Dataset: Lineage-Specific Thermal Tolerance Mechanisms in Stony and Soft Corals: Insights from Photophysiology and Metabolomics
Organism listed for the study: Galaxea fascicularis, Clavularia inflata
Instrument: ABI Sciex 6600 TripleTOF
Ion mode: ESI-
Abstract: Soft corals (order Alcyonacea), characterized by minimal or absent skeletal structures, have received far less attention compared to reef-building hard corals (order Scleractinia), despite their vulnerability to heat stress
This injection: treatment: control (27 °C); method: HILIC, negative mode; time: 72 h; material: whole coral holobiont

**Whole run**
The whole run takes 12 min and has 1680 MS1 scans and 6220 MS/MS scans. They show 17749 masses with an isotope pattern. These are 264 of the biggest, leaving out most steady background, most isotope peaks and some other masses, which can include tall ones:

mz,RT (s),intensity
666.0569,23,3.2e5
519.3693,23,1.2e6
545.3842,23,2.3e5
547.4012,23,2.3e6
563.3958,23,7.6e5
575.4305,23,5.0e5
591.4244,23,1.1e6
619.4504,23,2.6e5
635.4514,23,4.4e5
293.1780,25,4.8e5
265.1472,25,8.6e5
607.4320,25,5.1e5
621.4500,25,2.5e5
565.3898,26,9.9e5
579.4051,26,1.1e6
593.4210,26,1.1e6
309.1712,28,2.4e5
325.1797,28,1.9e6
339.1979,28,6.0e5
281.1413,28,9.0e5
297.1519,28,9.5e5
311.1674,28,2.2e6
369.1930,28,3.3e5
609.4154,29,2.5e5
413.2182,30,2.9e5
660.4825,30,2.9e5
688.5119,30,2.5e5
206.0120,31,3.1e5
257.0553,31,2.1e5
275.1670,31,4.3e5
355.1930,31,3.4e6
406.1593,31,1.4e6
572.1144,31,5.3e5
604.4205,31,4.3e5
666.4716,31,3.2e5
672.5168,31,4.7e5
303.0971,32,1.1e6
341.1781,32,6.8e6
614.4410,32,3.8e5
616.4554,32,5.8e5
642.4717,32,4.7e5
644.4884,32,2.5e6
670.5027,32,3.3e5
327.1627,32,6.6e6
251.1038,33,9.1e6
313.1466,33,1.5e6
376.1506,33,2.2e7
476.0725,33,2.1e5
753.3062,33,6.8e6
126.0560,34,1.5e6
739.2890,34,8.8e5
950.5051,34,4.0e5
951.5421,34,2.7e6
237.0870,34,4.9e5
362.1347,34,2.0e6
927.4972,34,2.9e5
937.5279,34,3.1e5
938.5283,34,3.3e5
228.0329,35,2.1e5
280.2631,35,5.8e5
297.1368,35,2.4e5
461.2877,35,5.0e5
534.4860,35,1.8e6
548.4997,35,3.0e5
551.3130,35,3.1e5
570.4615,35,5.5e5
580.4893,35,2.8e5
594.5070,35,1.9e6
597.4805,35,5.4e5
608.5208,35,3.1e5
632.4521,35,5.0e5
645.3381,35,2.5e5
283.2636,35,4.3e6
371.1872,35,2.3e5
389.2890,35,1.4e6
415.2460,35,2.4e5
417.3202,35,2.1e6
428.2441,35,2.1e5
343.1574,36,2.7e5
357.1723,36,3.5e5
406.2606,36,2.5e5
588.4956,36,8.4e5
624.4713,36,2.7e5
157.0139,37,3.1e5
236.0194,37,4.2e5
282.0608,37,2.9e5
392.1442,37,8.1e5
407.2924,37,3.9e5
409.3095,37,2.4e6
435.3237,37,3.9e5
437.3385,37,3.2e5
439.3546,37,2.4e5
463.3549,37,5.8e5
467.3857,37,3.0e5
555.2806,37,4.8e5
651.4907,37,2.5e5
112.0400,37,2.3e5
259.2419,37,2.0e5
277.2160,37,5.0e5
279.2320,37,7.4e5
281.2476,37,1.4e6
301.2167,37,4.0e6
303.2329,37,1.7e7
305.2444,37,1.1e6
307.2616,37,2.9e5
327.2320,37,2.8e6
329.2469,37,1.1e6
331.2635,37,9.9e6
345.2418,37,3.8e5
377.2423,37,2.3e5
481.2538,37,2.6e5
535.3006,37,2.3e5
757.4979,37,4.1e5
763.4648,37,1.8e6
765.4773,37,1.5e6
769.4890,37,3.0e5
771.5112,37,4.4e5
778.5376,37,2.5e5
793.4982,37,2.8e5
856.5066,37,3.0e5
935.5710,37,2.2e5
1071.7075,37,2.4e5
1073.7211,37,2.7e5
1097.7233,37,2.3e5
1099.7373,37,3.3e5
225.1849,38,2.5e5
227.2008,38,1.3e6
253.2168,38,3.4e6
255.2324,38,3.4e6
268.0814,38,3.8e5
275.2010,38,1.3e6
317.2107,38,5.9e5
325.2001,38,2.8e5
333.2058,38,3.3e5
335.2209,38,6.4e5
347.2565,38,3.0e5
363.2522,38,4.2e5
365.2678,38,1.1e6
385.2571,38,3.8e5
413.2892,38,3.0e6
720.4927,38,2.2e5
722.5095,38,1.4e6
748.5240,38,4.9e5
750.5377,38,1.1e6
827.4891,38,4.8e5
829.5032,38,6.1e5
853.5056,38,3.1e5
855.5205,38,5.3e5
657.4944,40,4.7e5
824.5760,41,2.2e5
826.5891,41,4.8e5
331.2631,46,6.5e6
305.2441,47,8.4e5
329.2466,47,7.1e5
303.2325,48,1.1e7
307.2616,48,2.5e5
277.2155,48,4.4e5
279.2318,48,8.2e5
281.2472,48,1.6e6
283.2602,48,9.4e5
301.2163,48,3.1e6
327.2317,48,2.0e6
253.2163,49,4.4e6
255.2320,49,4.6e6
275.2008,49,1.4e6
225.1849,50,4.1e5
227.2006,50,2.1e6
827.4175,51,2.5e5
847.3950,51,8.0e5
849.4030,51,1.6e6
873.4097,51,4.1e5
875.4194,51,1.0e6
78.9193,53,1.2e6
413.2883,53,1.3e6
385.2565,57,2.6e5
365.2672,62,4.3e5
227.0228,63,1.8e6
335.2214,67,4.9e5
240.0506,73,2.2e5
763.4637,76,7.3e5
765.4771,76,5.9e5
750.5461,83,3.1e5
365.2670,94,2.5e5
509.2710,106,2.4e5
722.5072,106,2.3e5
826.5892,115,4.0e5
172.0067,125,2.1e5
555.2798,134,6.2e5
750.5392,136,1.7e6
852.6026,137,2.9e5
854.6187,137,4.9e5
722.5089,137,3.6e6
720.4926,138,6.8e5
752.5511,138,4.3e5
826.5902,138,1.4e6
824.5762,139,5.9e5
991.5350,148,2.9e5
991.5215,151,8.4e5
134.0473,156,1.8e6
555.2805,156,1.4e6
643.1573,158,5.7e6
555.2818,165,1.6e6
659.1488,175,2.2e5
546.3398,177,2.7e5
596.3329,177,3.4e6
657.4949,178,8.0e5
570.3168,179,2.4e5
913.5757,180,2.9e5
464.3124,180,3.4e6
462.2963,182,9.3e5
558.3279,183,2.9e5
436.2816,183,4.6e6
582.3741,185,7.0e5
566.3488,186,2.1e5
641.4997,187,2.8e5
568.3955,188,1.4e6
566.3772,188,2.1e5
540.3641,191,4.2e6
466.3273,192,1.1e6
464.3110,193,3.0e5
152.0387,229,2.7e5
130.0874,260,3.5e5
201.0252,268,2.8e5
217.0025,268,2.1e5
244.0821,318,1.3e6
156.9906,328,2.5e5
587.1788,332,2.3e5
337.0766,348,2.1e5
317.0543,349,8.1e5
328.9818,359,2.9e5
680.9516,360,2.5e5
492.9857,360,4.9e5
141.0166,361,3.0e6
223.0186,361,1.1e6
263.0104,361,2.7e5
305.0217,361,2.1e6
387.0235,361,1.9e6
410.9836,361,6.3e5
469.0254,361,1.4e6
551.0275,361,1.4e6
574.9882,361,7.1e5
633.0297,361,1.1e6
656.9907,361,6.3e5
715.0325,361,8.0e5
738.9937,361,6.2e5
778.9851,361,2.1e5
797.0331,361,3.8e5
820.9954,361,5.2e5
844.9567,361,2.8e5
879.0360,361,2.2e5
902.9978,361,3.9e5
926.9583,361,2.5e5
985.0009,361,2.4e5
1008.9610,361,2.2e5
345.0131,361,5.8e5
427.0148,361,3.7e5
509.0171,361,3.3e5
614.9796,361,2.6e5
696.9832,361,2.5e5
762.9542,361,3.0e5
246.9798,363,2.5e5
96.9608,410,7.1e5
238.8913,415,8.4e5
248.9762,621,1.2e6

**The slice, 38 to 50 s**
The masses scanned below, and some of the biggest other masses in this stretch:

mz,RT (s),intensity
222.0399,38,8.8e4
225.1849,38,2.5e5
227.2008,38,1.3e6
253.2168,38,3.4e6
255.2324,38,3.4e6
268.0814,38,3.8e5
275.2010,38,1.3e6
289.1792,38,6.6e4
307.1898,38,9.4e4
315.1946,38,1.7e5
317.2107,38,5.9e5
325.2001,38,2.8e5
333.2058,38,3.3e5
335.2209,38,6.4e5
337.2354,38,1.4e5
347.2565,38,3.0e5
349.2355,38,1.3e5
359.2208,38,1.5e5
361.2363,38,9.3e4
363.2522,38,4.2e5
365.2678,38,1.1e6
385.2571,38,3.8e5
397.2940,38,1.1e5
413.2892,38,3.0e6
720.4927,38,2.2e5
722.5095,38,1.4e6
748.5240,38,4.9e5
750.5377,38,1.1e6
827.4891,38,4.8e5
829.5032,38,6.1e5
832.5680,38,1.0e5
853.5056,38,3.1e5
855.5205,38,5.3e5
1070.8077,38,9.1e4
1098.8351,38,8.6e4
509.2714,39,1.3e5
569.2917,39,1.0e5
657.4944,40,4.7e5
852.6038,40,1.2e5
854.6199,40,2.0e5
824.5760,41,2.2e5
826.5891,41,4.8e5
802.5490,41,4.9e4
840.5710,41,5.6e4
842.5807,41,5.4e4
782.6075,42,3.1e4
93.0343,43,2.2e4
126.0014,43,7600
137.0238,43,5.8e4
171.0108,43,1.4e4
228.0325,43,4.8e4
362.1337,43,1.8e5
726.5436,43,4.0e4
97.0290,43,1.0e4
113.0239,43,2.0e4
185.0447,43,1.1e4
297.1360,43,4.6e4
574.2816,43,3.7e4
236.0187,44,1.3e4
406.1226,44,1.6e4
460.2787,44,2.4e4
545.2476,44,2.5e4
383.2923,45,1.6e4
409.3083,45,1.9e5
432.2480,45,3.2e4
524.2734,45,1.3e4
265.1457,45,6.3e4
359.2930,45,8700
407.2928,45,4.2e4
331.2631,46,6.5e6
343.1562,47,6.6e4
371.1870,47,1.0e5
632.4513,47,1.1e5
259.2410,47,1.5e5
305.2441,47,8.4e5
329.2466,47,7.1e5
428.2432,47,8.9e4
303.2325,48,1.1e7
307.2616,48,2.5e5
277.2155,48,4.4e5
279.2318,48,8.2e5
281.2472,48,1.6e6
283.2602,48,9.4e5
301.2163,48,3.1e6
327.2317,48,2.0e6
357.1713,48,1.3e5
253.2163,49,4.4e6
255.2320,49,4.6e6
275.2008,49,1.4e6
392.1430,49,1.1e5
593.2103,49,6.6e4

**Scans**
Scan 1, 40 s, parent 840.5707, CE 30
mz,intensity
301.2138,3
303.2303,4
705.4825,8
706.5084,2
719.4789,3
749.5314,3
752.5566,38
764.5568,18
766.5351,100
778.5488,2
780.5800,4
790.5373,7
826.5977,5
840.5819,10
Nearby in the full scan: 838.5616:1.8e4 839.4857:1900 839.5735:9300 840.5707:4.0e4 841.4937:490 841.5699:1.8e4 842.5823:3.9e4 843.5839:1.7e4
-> Likely the lipid PC O-36:5;O (C44H80NO8P, [M+CH3COO]-). A better scan would help confirm this.
Peak formulas, by exact mass: 303.2303: C20H31O2- | 705.4825: C41H70O7P- | 752.5566: C43H79NO7P- (C3H4O3 lost) | 764.5568: C44H79NO7P- (C2H4O3 lost) | 766.5351: C43H77NO8P- (C3H6O2 lost) | 840.5819: C46H83NO10P- precursor

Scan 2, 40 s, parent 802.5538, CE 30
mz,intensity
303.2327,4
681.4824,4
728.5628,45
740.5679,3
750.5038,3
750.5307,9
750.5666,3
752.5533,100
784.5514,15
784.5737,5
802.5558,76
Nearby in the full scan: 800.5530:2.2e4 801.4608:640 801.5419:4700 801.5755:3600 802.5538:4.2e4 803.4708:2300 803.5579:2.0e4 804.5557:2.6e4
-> Neutral losses: H2O to 784.5514, C2H2O3 to 728.5628.

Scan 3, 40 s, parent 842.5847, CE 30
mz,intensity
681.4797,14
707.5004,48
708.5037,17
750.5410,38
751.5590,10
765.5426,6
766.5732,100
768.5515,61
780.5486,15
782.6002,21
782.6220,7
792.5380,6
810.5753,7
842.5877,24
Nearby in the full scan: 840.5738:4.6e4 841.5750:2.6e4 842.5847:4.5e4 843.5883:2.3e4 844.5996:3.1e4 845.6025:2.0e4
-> Ion formula probably C46H85NO10P-.
Peak formulas, by exact mass: 750.5410: C43H77NO7P- (C3H8O3 lost) | 751.5590: C44H80O7P- (C2H5NO3 lost) | 768.5515: C43H79NO8P- (C3H6O2 lost) | 780.5486: C44H79NO8P- (C2H6O2 lost) | 842.5877: C46H85NO10P- precursor

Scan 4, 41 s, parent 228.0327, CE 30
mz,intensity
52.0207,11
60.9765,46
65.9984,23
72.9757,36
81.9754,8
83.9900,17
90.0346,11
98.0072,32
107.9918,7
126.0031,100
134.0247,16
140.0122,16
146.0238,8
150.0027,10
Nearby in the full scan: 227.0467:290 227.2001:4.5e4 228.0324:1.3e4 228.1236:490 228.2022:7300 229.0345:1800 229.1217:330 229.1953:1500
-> Likely formula C9H11NO4S ([M-H]-, ion C9H10NO4S-).
Peak formulas, by exact mass: 52.0207: C3H2N- | 60.9765: CHOS- | 65.9984: C3NO- | 72.9757: C2HOS- | 81.9754: C3NS- | 83.9900: C3H2NS- | 90.0346: C6H4N- | 98.0072: C4H4NS- | 126.0031: C5H4NOS- | 134.0247: C7H4NO2- (C2H6O2S lost) | 150.0027: C7H4NOS- (C2H6O3 lost)

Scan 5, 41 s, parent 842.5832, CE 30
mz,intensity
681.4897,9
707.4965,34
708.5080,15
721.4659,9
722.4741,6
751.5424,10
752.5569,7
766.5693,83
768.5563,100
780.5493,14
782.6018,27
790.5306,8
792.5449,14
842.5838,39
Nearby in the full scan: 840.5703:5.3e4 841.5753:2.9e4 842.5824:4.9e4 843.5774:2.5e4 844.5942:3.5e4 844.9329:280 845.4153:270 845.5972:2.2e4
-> Ion formula probably C46H83NO10P-. The selected precursor is its M+2 isotope peak.

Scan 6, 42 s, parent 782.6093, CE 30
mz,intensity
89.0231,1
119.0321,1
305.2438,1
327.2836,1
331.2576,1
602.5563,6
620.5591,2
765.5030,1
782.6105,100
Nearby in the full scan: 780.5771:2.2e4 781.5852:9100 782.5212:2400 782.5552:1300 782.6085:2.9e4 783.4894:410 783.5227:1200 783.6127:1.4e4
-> Lipid HexCer 39:2;O3 (C45H85NO9, [M-H]-); chains and positions are not fixed.
Peak formulas, by exact mass: 89.0231: C3H5O3- | 602.5563: C39H72NO3- | 620.5591: C39H74NO4- | 782.6105: C45H84NO9- precursor

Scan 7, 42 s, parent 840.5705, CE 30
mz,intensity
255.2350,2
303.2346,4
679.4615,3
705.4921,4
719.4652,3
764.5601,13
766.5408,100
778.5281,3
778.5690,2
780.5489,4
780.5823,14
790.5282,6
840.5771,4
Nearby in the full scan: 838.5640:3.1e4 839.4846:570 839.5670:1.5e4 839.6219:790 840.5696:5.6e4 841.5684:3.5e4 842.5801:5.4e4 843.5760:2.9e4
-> Likely the lipid PC 36:4 (C44H80NO8P, [M+CH3COO]-).
Peak formulas, by exact mass: 790.5282: C45H77NO8P- | 840.5771: C46H83NO10P- precursor

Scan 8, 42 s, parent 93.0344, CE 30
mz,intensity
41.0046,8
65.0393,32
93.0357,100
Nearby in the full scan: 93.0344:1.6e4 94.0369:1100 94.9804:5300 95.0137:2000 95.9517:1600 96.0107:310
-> Likely formula C6H6O ([M-H]-, ion C6H5O-).
Peak formulas, by exact mass: 41.0046: C2HO- (C4H4 lost) | 65.0393: C5H5- (CO lost) | 93.0357: C6H5O- precursor

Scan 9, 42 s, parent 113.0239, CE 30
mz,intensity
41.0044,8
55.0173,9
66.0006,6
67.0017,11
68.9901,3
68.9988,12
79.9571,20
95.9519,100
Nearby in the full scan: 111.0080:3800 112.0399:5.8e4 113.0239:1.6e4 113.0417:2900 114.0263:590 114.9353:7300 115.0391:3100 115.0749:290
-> Likely formula C5H6O3 ([M-H]-, ion C5H5O3-). Some main peaks are unassigned, so the spectrum may be mixed.

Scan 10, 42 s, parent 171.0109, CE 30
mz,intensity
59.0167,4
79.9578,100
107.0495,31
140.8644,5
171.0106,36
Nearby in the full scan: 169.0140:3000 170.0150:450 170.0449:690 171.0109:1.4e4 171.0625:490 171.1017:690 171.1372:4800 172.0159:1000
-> [M-H]- of C7H8O3S, probably p-Toluenesulfonic acid, Cc1ccc(S(=O)(=O)O)cc1.
Possible structures for C7H8O3S [M-H]- (probability): p-Toluenesulfonic acid, Cc1ccc(S(=O)(=O)O)cc1: 87% | 2-Methylbenzenesulfonic acid, Cc1ccccc1S(=O)(=O)O: 5% | something else: 8%
Peak formulas, by exact mass: 107.0495: C7H7O- (O2S lost) | 171.0106: C7H7O3S- precursor

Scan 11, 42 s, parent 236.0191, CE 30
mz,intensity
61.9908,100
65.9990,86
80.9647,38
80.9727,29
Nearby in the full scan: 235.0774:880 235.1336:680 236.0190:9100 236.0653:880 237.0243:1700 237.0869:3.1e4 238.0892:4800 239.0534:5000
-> Ion formula probably C10H6NO6-. Some main peaks are unassigned, so the spectrum may be mixed.

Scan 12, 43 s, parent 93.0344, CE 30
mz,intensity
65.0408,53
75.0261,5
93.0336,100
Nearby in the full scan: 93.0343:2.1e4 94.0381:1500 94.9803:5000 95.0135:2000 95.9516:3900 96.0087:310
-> Likely formula C6H6O ([M-H]-, ion C6H5O-). A better scan would help confirm this.
Possible structures for C6H6O [M-H]- (probability): OC12C3C4C1C3C42 (in silico): 10% | 2,4-dimethylidenecyclobutan-1-one, C=C1CC(=C)C1=O: 8% | something else: 82%
Peak formulas, by exact mass: 65.0408: C5H5- (CO lost) | 93.0336: C6H5O- precursor

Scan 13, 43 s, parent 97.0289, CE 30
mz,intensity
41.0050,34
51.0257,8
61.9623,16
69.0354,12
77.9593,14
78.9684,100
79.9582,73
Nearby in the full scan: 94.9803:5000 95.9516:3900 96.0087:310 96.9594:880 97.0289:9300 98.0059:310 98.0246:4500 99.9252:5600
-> Ion formula probably C5H5O2-. Some main peaks are unassigned, so the spectrum may be mixed.

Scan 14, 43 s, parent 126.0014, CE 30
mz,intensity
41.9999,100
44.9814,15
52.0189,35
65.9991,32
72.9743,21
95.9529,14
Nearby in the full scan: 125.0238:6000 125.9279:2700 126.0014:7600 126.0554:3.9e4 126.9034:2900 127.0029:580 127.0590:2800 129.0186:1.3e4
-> Ion formula probably C5H4NOS-. The spectrum may be mixed.
Peak formulas, by exact mass: 41.9999: CNO- (C4H4S lost) | 44.9814: CHS- (C4H3NO lost) | 52.0189: C3H2N- (C2H2OS lost) | 65.9991: C3NO- (C2H4S lost) | 72.9743: C2HOS- (C3H3N lost)

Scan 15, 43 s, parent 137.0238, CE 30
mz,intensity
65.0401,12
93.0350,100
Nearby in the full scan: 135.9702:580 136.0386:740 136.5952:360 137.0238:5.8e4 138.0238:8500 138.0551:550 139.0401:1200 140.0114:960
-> Likely formula C7H6O3 ([M-H]-, ion C7H5O3-). A better scan would help confirm this.
Peak formulas, by exact mass: 65.0401: C5H5- (C2O3 lost) | 93.0350: C6H5O- (CO2 lost)

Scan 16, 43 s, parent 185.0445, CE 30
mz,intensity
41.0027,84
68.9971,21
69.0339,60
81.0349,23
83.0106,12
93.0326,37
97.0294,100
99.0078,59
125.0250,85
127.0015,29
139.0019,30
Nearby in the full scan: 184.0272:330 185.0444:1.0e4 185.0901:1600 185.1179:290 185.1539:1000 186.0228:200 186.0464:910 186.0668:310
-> The ion is C8H9O5-.
Peak formulas, by exact mass: 41.0027: C2HO- | 68.9971: C3HO2- | 69.0339: C4H5O- | 81.0349: C5H5O- | 93.0326: C6H5O- (C2H4O4 lost) | 97.0294: C5H5O2- (C3H4O3 lost) | 99.0078: C4H3O3- (C4H6O2 lost) | 125.0250: C6H5O3- (C2H4O2 lost) | 127.0015: C5H3O4- (C3H6O lost)

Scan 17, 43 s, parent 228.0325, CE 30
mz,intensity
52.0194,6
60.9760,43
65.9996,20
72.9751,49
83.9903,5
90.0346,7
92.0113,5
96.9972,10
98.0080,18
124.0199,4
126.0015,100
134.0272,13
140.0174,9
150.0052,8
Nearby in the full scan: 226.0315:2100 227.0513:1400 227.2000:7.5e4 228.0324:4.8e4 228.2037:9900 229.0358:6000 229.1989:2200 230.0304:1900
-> Likely formula C9H11NO4S ([M-H]-, ion C9H10NO4S-).
Peak formulas, by exact mass: 52.0194: C3H2N- | 60.9760: CHOS- | 65.9996: C3NO- | 72.9751: C2HOS- | 83.9903: C3H2NS- | 90.0346: C6H4N- | 96.9972: CH5O3S- | 98.0080: C4H4NS- | 126.0015: C5H4NOS- | 140.0174: C6H6NOS- (C3H4O3 lost)

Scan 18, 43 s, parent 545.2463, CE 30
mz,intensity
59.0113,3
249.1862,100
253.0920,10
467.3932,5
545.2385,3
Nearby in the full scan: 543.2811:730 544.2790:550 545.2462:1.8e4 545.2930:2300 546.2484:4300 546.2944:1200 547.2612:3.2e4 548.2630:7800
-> Likely the lipid MGMG 18:5 (C27H42O9, [M+Cl]-). Another ion of the same compound would help confirm this.
Peak formulas, by exact mass: 249.1862: C16H25O2- | 253.0920: C9H17O8-

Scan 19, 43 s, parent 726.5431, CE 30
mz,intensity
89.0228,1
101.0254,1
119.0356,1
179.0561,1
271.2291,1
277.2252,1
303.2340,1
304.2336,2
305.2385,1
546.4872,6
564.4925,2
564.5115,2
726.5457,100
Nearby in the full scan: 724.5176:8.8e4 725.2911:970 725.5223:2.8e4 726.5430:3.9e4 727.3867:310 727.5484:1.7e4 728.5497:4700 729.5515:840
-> Likely formula C41H77NO9 ([M-H]-, ion C41H76NO9-). A better scan would help confirm this.
Peak formulas, by exact mass: 89.0228: C3H5O3- | 101.0254: C4H5O3- | 119.0356: C4H7O4- | 179.0561: C6H11O6- | 271.2291: C16H31O3- | 303.2340: C20H31O2- | 546.4872: C35H64NO3- | 564.4925: C35H66NO4- | 564.5115: C39H66NO- | 726.5457: C41H76NO9- precursor

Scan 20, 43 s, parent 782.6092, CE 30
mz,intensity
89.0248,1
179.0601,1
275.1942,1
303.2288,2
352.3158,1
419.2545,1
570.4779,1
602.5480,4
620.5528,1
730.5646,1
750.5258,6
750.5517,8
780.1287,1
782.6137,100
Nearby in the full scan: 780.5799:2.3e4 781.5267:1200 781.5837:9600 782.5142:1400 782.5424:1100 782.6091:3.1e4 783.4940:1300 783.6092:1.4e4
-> Ion formula probably C45H84NO9-.

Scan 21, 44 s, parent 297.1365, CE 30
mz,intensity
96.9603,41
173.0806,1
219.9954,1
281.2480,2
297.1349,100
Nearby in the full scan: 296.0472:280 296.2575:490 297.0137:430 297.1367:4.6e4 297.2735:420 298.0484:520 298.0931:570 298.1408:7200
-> Ion formula probably C12H25O6S-.
Peak formulas, by exact mass: 96.9603: HO4S- | 297.1349: C12H25O6S- precursor

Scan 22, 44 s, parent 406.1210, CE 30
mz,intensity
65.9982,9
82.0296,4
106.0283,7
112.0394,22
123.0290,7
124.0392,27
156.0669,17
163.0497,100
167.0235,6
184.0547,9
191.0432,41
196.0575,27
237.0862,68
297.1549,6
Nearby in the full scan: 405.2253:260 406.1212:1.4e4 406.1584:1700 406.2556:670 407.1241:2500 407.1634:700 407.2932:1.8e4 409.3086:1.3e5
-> Formula candidates: C16H25NO9P- 0.11.

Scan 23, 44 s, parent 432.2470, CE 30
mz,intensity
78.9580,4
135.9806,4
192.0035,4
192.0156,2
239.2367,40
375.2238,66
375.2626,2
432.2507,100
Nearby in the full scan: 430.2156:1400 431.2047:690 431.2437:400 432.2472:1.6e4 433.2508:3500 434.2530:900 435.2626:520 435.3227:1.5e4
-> Likely formula C21H40NO6P ([M-H]-, ion C21H39NO6P-).

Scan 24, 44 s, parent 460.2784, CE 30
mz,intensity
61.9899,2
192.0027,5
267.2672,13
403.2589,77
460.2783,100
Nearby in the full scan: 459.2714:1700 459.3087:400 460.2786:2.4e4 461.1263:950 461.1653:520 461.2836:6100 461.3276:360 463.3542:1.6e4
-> Formula candidates: C23H43NO6P- 0.61; C25H38N3O5- 0.26. Top candidate: [M-H]- of C23H44NO6P. Assuming C23H43NO6P-: peaks explained: 403.2589 C21H40O5P-, 267.2672 C18H35O-.

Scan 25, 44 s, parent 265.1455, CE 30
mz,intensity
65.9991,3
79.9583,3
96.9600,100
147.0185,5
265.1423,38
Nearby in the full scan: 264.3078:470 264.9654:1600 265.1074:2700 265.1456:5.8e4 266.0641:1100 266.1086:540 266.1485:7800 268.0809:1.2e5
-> [M-H]- of C12H26O4S; probably Dodecyl sulfate, CCCCCCCCCCCCOS(=O)(=O)O or a near isomer. A better scan would help confirm this.
Peak formulas, by exact mass: 96.9600: HO4S-

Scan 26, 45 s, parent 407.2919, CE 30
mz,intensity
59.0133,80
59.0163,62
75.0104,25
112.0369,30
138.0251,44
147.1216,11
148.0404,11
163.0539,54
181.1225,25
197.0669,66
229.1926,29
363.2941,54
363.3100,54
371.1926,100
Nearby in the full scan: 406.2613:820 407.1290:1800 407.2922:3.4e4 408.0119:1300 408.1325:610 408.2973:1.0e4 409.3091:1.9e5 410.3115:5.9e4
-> Ion formula probably C28H39O2-. A better scan would help confirm this. Some main peaks are unassigned, so the spectrum may be mixed.

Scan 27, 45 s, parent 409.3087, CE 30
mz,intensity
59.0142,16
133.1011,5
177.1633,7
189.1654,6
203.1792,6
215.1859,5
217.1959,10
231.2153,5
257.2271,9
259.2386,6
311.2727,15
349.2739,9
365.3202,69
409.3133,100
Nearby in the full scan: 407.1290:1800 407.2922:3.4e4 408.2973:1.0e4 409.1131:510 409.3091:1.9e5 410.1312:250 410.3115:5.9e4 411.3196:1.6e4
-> A weak lead: FA 28:7, C28H42O2, [M-H]-.
Peak formulas, by exact mass: 59.0142: C2H3O2- | 133.1011: C10H13- | 177.1633: C13H21- | 189.1654: C14H21- | 203.1792: C15H23- | 217.1959: C16H25- | 257.2271: C19H29- | 311.2727: C23H35- (C5H6O2 lost) | 365.3202: C27H41- (CO2 lost) | 409.3133: C28H41O2- precursor

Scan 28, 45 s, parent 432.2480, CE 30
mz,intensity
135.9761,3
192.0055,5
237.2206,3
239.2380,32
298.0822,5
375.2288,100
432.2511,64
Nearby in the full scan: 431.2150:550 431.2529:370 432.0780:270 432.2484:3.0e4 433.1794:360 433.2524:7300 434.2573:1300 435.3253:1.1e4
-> Likely formula C21H40NO6P ([M-H]-, ion C21H39NO6P-).
Possible structures for C21H40NO6P [M-H]- (probability): CCCCCCCCCCCCCCC=COCC(O)COP(=O)(O)OCC#N (in silico): 14% | something else: 86%
Peak formulas, by exact mass: 192.0055: C5H7NO5P- | 239.2380: C16H31O- | 375.2288: C19H36O5P- (C2H3NO lost) | 432.2511: C21H39NO6P- precursor

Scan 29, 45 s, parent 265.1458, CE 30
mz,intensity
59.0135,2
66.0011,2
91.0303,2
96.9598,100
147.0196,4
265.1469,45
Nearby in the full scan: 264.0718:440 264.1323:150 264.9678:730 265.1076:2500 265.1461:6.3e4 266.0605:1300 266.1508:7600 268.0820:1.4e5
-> [M-H]- of C12H26O4S; probably Dodecyl sulfate, CCCCCCCCCCCCOS(=O)(=O)O or a near isomer.
Possible structures for C12H26O4S [M-H]- (probability): Dodecyl sulfate, CCCCCCCCCCCCOS(=O)(=O)O: 40% | something else: 60%
Peak formulas, by exact mass: 96.9598: HO4S- | 265.1469: C12H25O4S- precursor

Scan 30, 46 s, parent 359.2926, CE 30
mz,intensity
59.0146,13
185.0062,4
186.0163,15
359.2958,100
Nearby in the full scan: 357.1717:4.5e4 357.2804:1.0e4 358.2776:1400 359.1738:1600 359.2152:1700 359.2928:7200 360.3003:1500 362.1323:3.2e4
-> Ion formula probably C22H40NaO2-. Another ion of the same compound would help confirm this.

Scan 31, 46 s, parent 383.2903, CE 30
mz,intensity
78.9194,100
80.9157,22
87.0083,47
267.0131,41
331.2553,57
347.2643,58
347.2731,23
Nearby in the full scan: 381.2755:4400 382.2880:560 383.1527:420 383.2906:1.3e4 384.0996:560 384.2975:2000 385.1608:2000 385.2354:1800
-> Neutral losses: 2 H2O to 347.2731. By mass alone: 87.0083 C3H3O3-.

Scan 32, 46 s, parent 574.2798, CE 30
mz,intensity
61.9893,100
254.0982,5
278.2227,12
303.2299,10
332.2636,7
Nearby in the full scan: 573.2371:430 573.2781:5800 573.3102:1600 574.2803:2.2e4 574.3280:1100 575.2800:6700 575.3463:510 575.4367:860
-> Formula candidates: C31H44NO7S- 0.12.

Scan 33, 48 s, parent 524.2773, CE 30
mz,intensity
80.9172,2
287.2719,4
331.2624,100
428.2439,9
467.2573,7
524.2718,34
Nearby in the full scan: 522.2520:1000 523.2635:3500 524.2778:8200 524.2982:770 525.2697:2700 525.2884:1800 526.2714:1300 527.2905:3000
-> Formula candidates: C27H43NO7P- 0.49.

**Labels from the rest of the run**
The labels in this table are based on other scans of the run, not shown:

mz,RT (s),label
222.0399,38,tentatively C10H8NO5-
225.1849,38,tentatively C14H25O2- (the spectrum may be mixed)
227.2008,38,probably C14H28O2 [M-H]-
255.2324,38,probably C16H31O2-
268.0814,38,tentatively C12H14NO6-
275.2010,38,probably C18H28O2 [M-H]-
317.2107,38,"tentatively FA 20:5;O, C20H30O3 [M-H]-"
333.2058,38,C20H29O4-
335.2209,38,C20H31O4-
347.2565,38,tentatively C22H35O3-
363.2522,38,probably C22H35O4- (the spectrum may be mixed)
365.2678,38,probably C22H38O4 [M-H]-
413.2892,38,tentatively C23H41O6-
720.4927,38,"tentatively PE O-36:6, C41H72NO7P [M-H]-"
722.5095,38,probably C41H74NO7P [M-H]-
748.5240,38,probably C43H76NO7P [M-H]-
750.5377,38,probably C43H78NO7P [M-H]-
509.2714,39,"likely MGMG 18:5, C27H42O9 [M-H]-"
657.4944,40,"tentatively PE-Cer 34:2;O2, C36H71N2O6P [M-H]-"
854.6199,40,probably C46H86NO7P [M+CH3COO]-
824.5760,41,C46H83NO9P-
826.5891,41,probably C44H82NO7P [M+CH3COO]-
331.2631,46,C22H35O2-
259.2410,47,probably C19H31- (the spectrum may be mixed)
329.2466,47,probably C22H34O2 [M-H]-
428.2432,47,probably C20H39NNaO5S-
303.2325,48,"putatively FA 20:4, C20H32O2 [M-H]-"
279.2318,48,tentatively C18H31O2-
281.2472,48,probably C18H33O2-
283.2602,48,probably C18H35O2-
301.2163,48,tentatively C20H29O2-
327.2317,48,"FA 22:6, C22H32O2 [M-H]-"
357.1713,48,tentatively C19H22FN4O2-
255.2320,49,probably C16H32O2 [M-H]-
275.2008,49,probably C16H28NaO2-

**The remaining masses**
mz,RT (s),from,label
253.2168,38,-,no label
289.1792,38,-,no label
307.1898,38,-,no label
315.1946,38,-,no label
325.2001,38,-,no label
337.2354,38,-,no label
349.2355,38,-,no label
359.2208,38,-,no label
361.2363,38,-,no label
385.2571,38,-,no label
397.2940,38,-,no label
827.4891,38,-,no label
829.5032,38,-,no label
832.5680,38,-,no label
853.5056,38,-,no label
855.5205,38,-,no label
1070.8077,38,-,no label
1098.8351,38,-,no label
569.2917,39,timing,probably [M+CH3COO]- of the molecule that gives 509.2714 (likely MGMG 18:5)
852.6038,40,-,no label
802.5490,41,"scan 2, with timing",probably [M+Cl]- of the molecule that gives 826.5891 (C44H82NO7P)
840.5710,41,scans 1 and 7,"likely PC O-36:5;O, C44H80NO8P [M+CH3COO]-"
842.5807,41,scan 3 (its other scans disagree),tentatively C46H85NO10P-
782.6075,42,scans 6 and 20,"HexCer 39:2;O3, C45H85NO9 [M-H]-"
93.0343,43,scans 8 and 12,probably C6H6O [M-H]-
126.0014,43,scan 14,tentatively C5H4NOS- (the spectrum may be mixed)
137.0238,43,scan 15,probably C7H6O3 [M-H]-
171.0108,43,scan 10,"likely p-Toluenesulfonic acid, C7H8O3S [M-H]-, usually a lab contaminant"
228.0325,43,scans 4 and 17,probably C9H11NO4S [M-H]-
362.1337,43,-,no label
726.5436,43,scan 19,probably C41H77NO9 [M-H]-
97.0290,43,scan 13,tentatively C5H5O2- (the spectrum may be mixed)
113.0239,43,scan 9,probably C5H6O3 [M-H]- (the spectrum may be mixed)
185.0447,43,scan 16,C8H9O5-
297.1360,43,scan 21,tentatively C12H25O6S-
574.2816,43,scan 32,no label
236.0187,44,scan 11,tentatively C10H6NO6- (the spectrum may be mixed)
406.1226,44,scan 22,no label
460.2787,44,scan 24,no label
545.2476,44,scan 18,"likely MGMG 18:5, C27H42O9 [M+Cl]-"
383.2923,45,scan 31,no label
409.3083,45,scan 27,"tentatively FA 28:7, C28H42O2 [M-H]-"
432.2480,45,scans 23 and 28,probably C21H40NO6P [M-H]-
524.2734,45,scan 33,no label
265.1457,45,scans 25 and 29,"likely Dodecyl sulfate or an isomer, C12H26O4S [M-H]-, usually a lab contaminant"
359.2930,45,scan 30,tentatively C22H40NaO2-
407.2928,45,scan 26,tentatively C28H39O2- (the spectrum may be mixed)
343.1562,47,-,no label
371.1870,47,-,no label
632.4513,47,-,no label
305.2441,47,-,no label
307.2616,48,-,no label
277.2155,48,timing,probably [M+Na-2H]- of the molecule that gives 255.2320 (C16H32O2)
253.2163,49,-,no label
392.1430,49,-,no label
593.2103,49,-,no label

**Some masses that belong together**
- At 39 s, 2 masses probably come from one molecule, likely MGMG 18:5 (C27H42O9): 509.2714 [M-H]- and 569.2917 [M+CH3COO]-.
- At 41 s, 2 masses probably come from one molecule, C44H82NO7P: 826.5891 [M+CH3COO]- and 802.5490 [M+Cl]-.
- At 49 s, 2 masses probably come from one molecule, C16H32O2: 255.2320 [M-H]- and 277.2155 [M+Na-2H]-.